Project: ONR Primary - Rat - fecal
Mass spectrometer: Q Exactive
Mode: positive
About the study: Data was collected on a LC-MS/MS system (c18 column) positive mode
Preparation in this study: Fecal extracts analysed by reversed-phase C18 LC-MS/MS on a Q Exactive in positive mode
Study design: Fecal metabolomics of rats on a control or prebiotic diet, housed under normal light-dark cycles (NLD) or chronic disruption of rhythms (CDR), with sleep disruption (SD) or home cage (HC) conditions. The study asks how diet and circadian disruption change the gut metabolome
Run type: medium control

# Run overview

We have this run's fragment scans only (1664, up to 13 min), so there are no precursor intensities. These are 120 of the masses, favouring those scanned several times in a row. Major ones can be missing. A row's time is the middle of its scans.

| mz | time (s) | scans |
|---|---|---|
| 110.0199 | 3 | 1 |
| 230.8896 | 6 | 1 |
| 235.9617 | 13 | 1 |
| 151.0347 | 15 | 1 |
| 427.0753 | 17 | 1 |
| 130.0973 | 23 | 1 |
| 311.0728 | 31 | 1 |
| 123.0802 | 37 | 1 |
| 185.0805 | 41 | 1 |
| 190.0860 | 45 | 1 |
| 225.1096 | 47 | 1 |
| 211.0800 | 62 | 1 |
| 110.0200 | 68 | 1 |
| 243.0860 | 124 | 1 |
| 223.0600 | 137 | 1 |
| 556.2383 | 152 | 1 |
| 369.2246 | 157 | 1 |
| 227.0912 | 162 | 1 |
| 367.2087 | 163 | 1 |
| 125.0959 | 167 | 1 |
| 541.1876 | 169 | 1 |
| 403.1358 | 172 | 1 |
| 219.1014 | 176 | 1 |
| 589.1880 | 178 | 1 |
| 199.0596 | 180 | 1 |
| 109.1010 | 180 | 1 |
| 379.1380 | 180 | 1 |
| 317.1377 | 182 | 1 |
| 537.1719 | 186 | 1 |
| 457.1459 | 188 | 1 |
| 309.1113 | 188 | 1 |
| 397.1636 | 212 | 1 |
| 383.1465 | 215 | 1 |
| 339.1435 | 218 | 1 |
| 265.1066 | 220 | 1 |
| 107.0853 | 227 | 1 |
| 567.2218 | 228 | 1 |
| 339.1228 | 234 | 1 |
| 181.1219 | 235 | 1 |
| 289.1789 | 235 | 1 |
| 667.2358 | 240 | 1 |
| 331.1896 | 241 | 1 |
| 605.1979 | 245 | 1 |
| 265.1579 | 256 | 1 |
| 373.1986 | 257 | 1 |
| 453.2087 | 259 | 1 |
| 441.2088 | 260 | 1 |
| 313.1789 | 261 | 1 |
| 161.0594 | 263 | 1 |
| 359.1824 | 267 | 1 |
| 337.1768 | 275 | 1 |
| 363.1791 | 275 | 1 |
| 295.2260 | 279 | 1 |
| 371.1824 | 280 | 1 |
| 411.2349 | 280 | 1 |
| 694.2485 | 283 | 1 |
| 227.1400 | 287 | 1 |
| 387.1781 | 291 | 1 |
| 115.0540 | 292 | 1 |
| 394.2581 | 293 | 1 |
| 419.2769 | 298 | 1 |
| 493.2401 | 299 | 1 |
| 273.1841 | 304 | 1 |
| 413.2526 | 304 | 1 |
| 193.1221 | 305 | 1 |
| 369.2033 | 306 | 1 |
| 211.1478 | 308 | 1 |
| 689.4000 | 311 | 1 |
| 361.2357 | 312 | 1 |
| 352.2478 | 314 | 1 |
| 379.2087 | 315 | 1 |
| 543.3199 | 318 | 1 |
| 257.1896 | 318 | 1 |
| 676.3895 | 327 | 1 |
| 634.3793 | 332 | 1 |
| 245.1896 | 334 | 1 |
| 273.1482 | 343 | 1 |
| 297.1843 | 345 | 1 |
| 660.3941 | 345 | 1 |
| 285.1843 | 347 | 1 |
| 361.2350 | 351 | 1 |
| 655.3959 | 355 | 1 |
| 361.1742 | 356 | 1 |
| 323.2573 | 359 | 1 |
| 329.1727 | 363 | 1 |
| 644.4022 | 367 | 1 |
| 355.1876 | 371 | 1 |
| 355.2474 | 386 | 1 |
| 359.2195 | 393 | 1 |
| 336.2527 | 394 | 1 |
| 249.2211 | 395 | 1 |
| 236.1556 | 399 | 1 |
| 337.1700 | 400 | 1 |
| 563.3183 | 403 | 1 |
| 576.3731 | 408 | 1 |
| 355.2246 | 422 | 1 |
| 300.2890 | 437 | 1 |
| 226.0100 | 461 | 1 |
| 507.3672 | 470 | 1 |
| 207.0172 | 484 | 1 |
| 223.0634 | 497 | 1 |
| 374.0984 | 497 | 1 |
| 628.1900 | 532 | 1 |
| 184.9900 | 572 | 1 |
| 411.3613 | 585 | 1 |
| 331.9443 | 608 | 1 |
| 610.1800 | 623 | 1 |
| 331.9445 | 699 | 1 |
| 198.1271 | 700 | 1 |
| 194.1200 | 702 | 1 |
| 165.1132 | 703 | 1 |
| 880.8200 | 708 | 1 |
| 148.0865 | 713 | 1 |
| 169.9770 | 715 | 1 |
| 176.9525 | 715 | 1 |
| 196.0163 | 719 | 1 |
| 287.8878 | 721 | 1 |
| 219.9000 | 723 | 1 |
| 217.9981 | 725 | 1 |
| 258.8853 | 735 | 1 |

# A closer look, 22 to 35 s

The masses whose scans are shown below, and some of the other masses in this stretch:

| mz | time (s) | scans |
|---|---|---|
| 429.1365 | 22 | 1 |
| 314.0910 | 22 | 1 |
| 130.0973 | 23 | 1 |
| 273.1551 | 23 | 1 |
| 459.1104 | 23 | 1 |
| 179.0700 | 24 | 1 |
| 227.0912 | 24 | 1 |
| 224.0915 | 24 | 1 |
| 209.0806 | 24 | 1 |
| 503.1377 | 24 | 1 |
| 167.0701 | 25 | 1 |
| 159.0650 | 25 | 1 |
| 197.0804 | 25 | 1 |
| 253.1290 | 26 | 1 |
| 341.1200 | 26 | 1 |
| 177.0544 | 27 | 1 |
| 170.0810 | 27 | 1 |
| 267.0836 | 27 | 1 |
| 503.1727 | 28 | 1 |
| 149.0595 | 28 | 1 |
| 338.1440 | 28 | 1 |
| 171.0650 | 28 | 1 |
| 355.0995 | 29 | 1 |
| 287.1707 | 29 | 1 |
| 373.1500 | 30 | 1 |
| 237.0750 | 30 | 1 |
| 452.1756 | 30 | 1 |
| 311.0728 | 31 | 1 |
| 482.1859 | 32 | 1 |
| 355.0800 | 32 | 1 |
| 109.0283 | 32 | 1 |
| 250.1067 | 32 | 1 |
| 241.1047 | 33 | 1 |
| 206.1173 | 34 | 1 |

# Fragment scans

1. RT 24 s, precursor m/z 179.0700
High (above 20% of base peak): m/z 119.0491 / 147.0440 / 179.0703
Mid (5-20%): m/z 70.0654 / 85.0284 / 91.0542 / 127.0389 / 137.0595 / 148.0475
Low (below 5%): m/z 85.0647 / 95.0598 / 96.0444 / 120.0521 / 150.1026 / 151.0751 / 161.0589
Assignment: Ion formula C10H11O3+; adduct and structure open.
Annotated peaks:
- m/z 85.0284 C4H5O2+ (loss of C6H6O)
- m/z 91.0542 C7H7+ (loss of C3H4O3)
- m/z 119.0491 C8H7O+ (loss of C2H4O2)
- m/z 127.0389 C6H7O3+ (loss of C4H4)
- m/z 137.0595 C8H9O2+ (loss of C2H2O)
- m/z 147.0440 C9H7O2+ (loss of CH4O)
- m/z 179.0703 C10H11O3+ (precursor)

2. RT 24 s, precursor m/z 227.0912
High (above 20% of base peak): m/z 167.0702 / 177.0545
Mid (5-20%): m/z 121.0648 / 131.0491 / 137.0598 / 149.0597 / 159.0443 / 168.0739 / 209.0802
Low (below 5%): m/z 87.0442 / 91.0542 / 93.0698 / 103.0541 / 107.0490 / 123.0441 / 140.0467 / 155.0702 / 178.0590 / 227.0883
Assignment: Likely formula C11H14O5 ([M+H]+, ion C11H15O5+).
Annotated peaks:
- m/z 87.0442 C4H7O2+
- m/z 103.0541 C8H7+
- m/z 121.0648 C8H9O+
- m/z 131.0491 C9H7O+
- m/z 137.0598 C8H9O2+ (loss of C3H6O3)
- m/z 149.0597 C9H9O2+ (loss of C2H6O3)
- m/z 159.0443 C10H7O2+
- m/z 167.0702 C9H11O3+ (loss of C2H4O2)
- m/z 177.0545 C10H9O3+
- m/z 209.0802 C11H13O4+ (loss of H2O)

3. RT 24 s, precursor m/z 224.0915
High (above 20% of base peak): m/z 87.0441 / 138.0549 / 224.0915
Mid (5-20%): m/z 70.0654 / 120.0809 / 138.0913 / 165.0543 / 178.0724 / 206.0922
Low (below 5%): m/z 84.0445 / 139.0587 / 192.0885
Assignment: Likely formula C11H13NO4 ([M+H]+, ion C11H14NO4+).
Annotated peaks:
- m/z 70.0654 C4H8N+
- m/z 84.0445 C4H6NO+
- m/z 87.0441 C4H7O2+
- m/z 120.0809 C8H10N+
- m/z 138.0549 C7H8NO2+ (loss of C4H6O2)
- m/z 138.0913 C8H12NO+ (loss of C3H2O3)
- m/z 165.0543 C9H9O3+ (loss of C2H5NO)
- m/z 224.0915 C11H14NO4+ (precursor)

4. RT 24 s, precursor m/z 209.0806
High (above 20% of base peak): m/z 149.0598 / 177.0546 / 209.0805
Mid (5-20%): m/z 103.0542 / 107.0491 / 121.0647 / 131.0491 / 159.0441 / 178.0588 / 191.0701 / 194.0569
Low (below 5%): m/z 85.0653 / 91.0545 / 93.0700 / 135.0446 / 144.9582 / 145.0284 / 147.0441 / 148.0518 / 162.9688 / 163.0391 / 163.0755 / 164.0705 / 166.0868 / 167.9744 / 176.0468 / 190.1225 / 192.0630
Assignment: Ion formula C11H13O4+; adduct and structure open.
Annotated peaks:
- m/z 103.0542 C8H7+
- m/z 107.0491 C7H7O+
- m/z 121.0647 C8H9O+ (loss of C3H4O3)
- m/z 131.0491 C9H7O+ (loss of C2H6O3)
- m/z 149.0598 C9H9O2+ (loss of C2H4O2)
- m/z 159.0441 C10H7O2+
- m/z 177.0546 C10H9O3+ (loss of CH4O)
- m/z 191.0701 C11H11O3+ (loss of H2O)
- m/z 209.0805 C11H13O4+ (precursor)

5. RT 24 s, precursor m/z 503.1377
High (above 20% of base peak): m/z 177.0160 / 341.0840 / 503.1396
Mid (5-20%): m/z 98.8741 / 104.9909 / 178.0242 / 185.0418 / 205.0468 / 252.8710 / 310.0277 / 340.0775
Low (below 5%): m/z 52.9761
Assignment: Likely formula C19H28O14 ([M+Na]+, ion C19H28NaO14+). Class: Organooxygen compounds.
Annotated peaks:
- m/z 177.0160 C7H6NaO4+
- m/z 185.0418 C6H10NaO5+
- m/z 205.0468 C9H10NaO4+
- m/z 341.0840 C13H18NaO9+
- m/z 503.1396 C19H28NaO14+ (precursor)

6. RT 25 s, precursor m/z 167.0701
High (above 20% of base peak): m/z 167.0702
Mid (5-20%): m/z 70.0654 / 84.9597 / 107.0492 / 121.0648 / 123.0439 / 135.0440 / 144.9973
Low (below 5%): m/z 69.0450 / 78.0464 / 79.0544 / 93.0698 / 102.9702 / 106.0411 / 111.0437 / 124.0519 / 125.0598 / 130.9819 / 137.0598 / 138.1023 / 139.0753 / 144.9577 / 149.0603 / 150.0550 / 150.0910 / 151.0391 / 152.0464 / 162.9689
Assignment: Precursor loses H2O to 149.0603, CH4O to 135.0440, CH2O2 to 121.0648, C2H4O2 to 107.0492. By mass alone: 139.0753 C8H11O2+, 137.0598 C8H9O2+, 125.0598 C7H9O2+, 123.0439 C7H7O2+, 121.0648 C8H9O+, 111.0437 C6H7O2+, 107.0492 C7H7O+, 93.0698 C7H9+, 79.0544 C6H7+. Formula: undetermined. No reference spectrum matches.

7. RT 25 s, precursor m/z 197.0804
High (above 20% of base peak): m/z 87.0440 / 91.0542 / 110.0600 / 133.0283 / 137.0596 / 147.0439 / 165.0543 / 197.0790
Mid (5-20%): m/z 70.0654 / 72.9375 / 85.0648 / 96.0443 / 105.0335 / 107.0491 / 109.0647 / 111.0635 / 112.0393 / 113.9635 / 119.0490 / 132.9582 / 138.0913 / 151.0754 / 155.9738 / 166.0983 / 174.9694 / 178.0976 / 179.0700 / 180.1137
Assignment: Ion formula C10H13O4+; adduct and structure open.
Annotated peaks:
- m/z 85.0648 C5H9O+
- m/z 87.0440 C4H7O2+
- m/z 91.0542 C7H7+
- m/z 105.0335 C7H5O+ (loss of C3H8O3)
- m/z 107.0491 C7H7O+ (loss of C3H6O3)
- m/z 109.0647 C7H9O+ (loss of C3H4O3)
- m/z 119.0490 C8H7O+ (loss of C2H6O3)
- m/z 133.0283 C8H5O2+
- m/z 137.0596 C8H9O2+ (loss of C2H4O2)
- m/z 147.0439 C9H7O2+
- m/z 151.0754 C9H11O2+ (loss of CH2O2)
- m/z 165.0543 C9H9O3+ (loss of CH4O)
- m/z 179.0700 C10H11O3+ (loss of H2O)
- m/z 197.0790 C10H13O4+ (precursor)

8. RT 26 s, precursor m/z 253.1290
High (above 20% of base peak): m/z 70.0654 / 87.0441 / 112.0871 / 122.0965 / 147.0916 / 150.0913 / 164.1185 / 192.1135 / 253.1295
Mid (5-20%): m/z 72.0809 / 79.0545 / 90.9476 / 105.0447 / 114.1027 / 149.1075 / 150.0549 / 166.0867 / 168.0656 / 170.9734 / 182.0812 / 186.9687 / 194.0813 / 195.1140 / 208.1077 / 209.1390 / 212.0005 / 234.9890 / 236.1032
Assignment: Ion formula C11H17N4O3+; adduct and structure open.
Annotated peaks:
- m/z 70.0654 C4H8N+
- m/z 72.0809 C4H10N+
- m/z 79.0545 C6H7+
- m/z 87.0441 C4H7O2+
- m/z 105.0447 C6H5N2+
- m/z 112.0871 C5H10N3+
- m/z 114.1027 C5H12N3+
- m/z 122.0965 C8H12N+
- m/z 147.0916 C9H11N2+
- m/z 149.1075 C9H13N2+
- m/z 150.0549 C8H8NO2+
- m/z 150.0913 C9H12NO+
- m/z 164.1185 C9H14N3+ (loss of C2H3NO3)
- m/z 166.0867 C9H12NO2+ (loss of C2H5N3O)
- m/z 168.0656 C8H10NO3+ (loss of C3H7N3)
- m/z 182.0812 C9H12NO3+ (loss of C2H5N3)
- m/z 192.1135 C10H14N3O+ (loss of CH3NO2)
- m/z 194.0813 C10H12NO3+ (loss of CH5N3)
- m/z 208.1077 C10H14N3O2+ (loss of CH3NO)
- m/z 209.1390 C10H17N4O+ (loss of CO2)
- m/z 236.1032 C11H14N3O3+ (loss of NH3)
- m/z 253.1295 C11H17N4O3+ (precursor)

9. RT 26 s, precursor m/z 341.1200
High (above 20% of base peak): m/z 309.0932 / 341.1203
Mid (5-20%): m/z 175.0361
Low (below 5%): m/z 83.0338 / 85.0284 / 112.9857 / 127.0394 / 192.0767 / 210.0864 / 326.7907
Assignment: Likely formula C14H22O8 ([M+Na]+, ion C14H22NaO8+).

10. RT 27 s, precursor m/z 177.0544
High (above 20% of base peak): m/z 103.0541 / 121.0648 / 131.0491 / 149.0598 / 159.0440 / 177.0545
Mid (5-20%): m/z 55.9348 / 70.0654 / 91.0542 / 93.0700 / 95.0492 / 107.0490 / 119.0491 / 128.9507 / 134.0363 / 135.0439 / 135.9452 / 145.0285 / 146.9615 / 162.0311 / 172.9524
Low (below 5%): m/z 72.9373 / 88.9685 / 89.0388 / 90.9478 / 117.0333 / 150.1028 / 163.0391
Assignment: The ion is best explained as C10H9O3+.
Annotated peaks:
- m/z 89.0388 C7H5+ (loss of C3H4O3)
- m/z 91.0542 C7H7+ (loss of C3H2O3)
- m/z 93.0700 C7H9+ (loss of C3O3)
- m/z 95.0492 C6H7O+ (loss of C4H2O2)
- m/z 103.0541 C8H7+ (loss of C2H2O3)
- m/z 107.0490 C7H7O+ (loss of C3H2O2)
- m/z 117.0333 C8H5O+ (loss of C2H4O2)
- m/z 119.0491 C8H7O+ (loss of C2H2O2)
- m/z 121.0648 C8H9O+ (loss of C2O2)
- m/z 131.0491 C9H7O+ (loss of CH2O2)
- m/z 134.0363 C8H6O2+•
- m/z 135.0439 C8H7O2+ (loss of C2H2O)
- m/z 145.0285 C9H5O2+ (loss of CH4O)
- m/z 149.0598 C9H9O2+ (loss of CO)
- m/z 159.0440 C10H7O2+ (loss of H2O)
- m/z 162.0311 C9H6O3+•
- m/z 163.0391 C9H7O3+ (loss of CH2)
- m/z 177.0545 C10H9O3+ (precursor)

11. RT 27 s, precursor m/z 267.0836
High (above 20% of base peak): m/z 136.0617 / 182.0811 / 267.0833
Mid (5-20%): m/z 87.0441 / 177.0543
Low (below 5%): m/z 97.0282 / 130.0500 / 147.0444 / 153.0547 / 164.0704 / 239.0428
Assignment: By mass alone: 136.0617 C5H6N5+, 87.0441 C4H7O2+. Formula: undetermined. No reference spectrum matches.

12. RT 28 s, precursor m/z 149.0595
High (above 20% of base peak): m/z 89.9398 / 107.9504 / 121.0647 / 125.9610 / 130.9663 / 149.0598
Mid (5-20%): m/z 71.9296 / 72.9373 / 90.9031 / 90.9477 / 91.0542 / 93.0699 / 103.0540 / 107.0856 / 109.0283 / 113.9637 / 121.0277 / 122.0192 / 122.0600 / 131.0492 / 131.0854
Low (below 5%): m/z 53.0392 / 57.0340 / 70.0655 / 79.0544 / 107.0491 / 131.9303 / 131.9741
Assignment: Ion formula probably C9H9O2+.

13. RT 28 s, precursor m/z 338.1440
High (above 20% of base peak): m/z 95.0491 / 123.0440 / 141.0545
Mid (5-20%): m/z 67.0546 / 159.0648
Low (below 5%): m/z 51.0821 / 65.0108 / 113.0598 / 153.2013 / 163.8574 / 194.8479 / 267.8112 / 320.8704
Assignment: Likely formula C13H20O9 ([M+NH4]+, ion C13H24NO9+).
Annotated peaks:
- m/z 67.0546 C5H7+
- m/z 95.0491 C6H7O+
- m/z 123.0440 C7H7O2+
- m/z 141.0545 C7H9O3+
- m/z 159.0648 C7H11O4+

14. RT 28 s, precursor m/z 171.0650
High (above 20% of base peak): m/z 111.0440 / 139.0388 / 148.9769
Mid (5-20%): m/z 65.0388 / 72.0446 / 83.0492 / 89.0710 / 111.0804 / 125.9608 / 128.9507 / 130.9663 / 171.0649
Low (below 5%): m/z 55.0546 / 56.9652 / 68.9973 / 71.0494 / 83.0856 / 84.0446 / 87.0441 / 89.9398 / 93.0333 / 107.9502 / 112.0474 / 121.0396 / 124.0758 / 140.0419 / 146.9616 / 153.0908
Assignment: Likely formula C8H10O4 ([M+H]+, ion C8H11O4+).
Annotated peaks:
- m/z 65.0388 C5H5+
- m/z 83.0492 C5H7O+ (loss of C3H4O3)
- m/z 111.0440 C6H7O2+ (loss of C2H4O2)
- m/z 139.0388 C7H7O3+ (loss of CH4O)
- m/z 171.0649 C8H11O4+ (precursor)

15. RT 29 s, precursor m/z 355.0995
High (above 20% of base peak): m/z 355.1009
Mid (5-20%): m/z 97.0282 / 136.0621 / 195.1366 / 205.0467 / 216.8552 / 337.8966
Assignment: Ion formula probably C14H20NaO9+.
Annotated peaks:
- m/z 97.0282 C5H5O2+
- m/z 205.0467 C9H10NaO4+
- m/z 355.1009 C14H20NaO9+ (precursor)

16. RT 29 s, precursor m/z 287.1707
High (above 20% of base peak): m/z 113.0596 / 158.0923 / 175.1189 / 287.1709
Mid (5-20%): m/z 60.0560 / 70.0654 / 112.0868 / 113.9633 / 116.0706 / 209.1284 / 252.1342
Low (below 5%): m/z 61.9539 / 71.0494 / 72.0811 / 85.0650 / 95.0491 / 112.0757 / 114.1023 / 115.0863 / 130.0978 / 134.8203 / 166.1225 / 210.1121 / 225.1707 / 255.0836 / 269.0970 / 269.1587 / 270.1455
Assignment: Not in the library, but it fragments like a known compound (CCCC=CC(=O)NC(CCCNC(=N)N)C(=O)O) offset by +15.9949 = +O. Ion C12H23N4O4+, neutral C12H22N4O4. Probably an extra oxygen (hydroxylated or oxidized form); the site is not known. Treat the relationship as a lead only.
Annotated peaks:
- m/z 70.0654 C4H8N+
- m/z 72.0811 C4H10N+
- m/z 85.0650 C5H9O+
- m/z 95.0491 C6H7O+
- m/z 112.0868 C5H10N3+
- m/z 113.0596 C6H9O2+
- m/z 114.1023 C5H12N3+
- m/z 115.0863 C5H11N2O+
- m/z 116.0706 C5H10NO2+
- m/z 130.0978 C5H12N3O+
- m/z 158.0923 C6H12N3O2+
- m/z 166.1225 C10H16NO+
- m/z 175.1189 C6H15N4O2+
- m/z 209.1284 C11H17N2O2+ (loss of CH6N2O2)
- m/z 270.1455 C12H20N3O4+ (loss of NH3)
- m/z 287.1709 C12H23N4O4+ (precursor)

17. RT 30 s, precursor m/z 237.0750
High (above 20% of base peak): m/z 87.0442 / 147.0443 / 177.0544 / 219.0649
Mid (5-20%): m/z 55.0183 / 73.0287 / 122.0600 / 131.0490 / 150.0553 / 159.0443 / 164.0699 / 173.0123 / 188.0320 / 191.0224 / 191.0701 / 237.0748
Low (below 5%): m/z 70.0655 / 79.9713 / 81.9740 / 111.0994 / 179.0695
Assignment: Likely formula C12H12O5 ([M+H]+, ion C12H13O5+).
Annotated peaks:
- m/z 55.0183 C3H3O+
- m/z 73.0287 C3H5O2+
- m/z 87.0442 C4H7O2+
- m/z 131.0490 C9H7O+
- m/z 147.0443 C9H7O2+ (loss of C3H6O3)
- m/z 159.0443 C10H7O2+ (loss of C2H6O3)
- m/z 177.0544 C10H9O3+ (loss of C2H4O2)
- m/z 179.0695 C10H11O3+ (loss of C2H2O2)
- m/z 191.0701 C11H11O3+ (loss of CH2O2)
- m/z 219.0649 C12H11O4+ (loss of H2O)
- m/z 237.0748 C12H13O5+ (precursor)

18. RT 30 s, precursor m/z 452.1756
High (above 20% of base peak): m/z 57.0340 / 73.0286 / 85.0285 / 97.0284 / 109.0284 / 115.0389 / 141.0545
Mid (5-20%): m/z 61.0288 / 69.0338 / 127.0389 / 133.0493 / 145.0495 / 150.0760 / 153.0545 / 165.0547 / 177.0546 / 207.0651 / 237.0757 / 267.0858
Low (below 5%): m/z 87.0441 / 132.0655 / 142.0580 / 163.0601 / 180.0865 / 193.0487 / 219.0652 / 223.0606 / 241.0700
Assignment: Likely formula C18H26O12 ([M+NH4]+, ion C18H30NO12+). Class: Organooxygen compounds.
Annotated peaks:
- m/z 57.0340 C3H5O+
- m/z 61.0288 C2H5O2+
- m/z 69.0338 C4H5O+
- m/z 73.0286 C3H5O2+
- m/z 85.0285 C4H5O2+
- m/z 97.0284 C5H5O2+
- m/z 109.0284 C6H5O2+
- m/z 115.0389 C5H7O3+
- m/z 127.0389 C6H7O3+
- m/z 133.0493 C5H9O4+
- m/z 141.0545 C7H9O3+
- m/z 145.0495 C6H9O4+
- m/z 150.0760 C5H12NO4+
- m/z 153.0545 C8H9O3+
- m/z 165.0547 C9H9O3+
- m/z 177.0546 C10H9O3+
- m/z 207.0651 C11H11O4+
- m/z 219.0652 C12H11O4+
- m/z 237.0757 C12H13O5+
- m/z 241.0700 C11H13O6+

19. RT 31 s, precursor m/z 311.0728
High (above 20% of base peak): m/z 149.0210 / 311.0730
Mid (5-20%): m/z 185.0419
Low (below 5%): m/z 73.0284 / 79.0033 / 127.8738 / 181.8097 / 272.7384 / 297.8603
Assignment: [M+Na]+ of C12H16O8; a weak lead is Cc1occc(=O)c1OC1OC(CO)C(O)C(O)C1O or something close to it.
Chance of each structure for C12H16O8 [M+Na]+:
- Cc1occc(=O)c1OC1OC(CO)C(O)C(O)C1O: 49%
- Glucosylisomaltol, CC(=O)c1occc1OC1OC(CO)C(O)C(O)C1O: 7%
- 4-(beta-d-glucopyranosyloxy)-6-methyl-2h-pyran-2-one, Cc1cc(OC2OC(CO)C(O)C(O)C2O)cc(=O)o1: 5%
- not listed: 39%
Annotated peaks:
- m/z 73.0284 C3H5O2+
- m/z 149.0210 C6H6NaO3+
- m/z 185.0419 C6H10NaO5+
- m/z 311.0730 C12H16NaO8+ (precursor)

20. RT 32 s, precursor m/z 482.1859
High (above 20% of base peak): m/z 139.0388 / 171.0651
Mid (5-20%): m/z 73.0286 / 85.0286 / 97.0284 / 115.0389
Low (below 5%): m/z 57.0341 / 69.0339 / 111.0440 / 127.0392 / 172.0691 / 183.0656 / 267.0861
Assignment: Likely formula C19H28O13 ([M+NH4]+, ion C19H32NO13+). Class: Organooxygen compounds.
Chance of each structure for C19H28O13 [M+NH4]+:
- COc1cc(OC2OC(COC3OCC(O)C(O)C3O)C(O)C(O)C2O)cc(OC)c1O (in silico): 15%
- COc1cc(O)cc(OC)c1OC1OC(COC2OCC(O)C(O)C2O)C(O)C(O)C1O: 8%
- not listed: 77%
Annotated peaks:
- m/z 73.0286 C3H5O2+
- m/z 85.0286 C4H5O2+
- m/z 97.0284 C5H5O2+
- m/z 115.0389 C5H7O3+
- m/z 139.0388 C7H7O3+
- m/z 171.0651 C8H11O4+

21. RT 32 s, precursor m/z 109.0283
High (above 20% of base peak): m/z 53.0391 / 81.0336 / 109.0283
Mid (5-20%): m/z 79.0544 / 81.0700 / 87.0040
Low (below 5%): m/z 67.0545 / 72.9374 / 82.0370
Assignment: Ion formula C6H5O2+; adduct and structure open.
Chance of each structure:
- 1,4-benzoquinone, O=C1C=CC(=O)C=C1 as [M+H]+: 27%
- 5-Hydroxymethyl-2-furancarboxaldehyde, O=Cc1ccc(CO)o1 as [M+H-H2O]+: 10%
- 1,2-Benzoquinone, O=C1C=CC=CC1=O as [M+H]+: 6%
- not listed: 57%
Annotated peaks:
- m/z 53.0391 C4H5+ (loss of C2O2)
- m/z 81.0336 C5H5O+ (loss of CO)
- m/z 109.0283 C6H5O2+ (precursor)

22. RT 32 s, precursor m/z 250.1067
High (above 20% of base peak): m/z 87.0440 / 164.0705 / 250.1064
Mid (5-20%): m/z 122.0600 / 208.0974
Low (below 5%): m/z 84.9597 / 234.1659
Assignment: Ion formula C13H16NO4+; adduct and structure open.
Chance of each structure:
- 4-[(2-oxo-3,4-dihydro-1H-quinolin-7-yl)oxy]butanoic acid, O=C(O)CCCOc1ccc2c(c1)NC(=O)CC2 as [M+H]+: 35%
- COC(=O)C=Cc1ccc[n+](CCOC(C)=O)c1 as [M]+: 3%
- not listed: 62%
Annotated peaks:
- m/z 87.0440 C4H7O2+
- m/z 122.0600 C7H8NO+
- m/z 164.0705 C9H10NO2+ (loss of C4H6O2)
- m/z 208.0974 C11H14NO3+ (loss of C2H2O)
- m/z 250.1064 C13H16NO4+ (precursor)

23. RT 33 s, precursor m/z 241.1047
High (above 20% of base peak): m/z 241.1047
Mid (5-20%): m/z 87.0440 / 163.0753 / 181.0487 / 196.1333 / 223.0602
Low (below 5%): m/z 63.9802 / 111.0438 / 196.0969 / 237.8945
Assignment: By mass alone: 87.0440 C4H7O2+. Formula: undetermined. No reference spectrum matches.

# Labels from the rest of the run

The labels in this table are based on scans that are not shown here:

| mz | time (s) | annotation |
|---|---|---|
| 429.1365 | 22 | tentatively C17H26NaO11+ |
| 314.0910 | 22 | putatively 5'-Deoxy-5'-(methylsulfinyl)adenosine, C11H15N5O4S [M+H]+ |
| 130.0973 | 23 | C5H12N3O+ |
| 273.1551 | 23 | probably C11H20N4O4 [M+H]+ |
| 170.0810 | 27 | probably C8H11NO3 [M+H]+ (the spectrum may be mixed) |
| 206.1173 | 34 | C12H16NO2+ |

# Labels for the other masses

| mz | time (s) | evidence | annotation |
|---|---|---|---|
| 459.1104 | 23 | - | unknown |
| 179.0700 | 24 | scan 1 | C10H11O3+ |
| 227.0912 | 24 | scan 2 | probably C11H14O5 [M+H]+ |
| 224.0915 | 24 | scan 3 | probably C11H13NO4 [M+H]+ |
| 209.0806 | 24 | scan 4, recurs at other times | C11H13O4+ (perhaps background, or a peak's tail) |
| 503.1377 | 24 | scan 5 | probably C19H28O14 [M+Na]+ |
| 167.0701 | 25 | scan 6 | unknown |
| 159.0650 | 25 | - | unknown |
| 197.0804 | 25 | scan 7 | C10H13O4+ |
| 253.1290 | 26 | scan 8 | C11H17N4O3+ |
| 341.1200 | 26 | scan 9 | probably C14H22O8 [M+Na]+ |
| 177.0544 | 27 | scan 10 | C10H9O3+ |
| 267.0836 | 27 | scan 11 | unknown |
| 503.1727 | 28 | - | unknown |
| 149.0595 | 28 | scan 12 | tentatively C9H9O2+ |
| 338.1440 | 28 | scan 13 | probably C13H20O9 [M+NH4]+ |
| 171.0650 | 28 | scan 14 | probably C8H10O4 [M+H]+ |
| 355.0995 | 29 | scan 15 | tentatively C14H20NaO9+ |
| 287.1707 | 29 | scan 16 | C12H23N4O4+ |
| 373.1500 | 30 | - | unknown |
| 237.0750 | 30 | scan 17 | probably C12H12O5 [M+H]+ |
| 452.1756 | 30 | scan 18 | probably C18H26O12 [M+NH4]+ |
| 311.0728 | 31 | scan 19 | tentatively Cc1occc(=O)c1OC1OC(CO)C(O)C(O)C1O or an isomer, C12H16O8 [M+Na]+ |
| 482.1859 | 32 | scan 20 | probably C19H28O13 [M+NH4]+ |
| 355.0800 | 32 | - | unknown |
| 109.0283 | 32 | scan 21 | C6H5O2+ |
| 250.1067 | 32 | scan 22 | C13H16NO4+ |
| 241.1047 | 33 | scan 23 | unknown |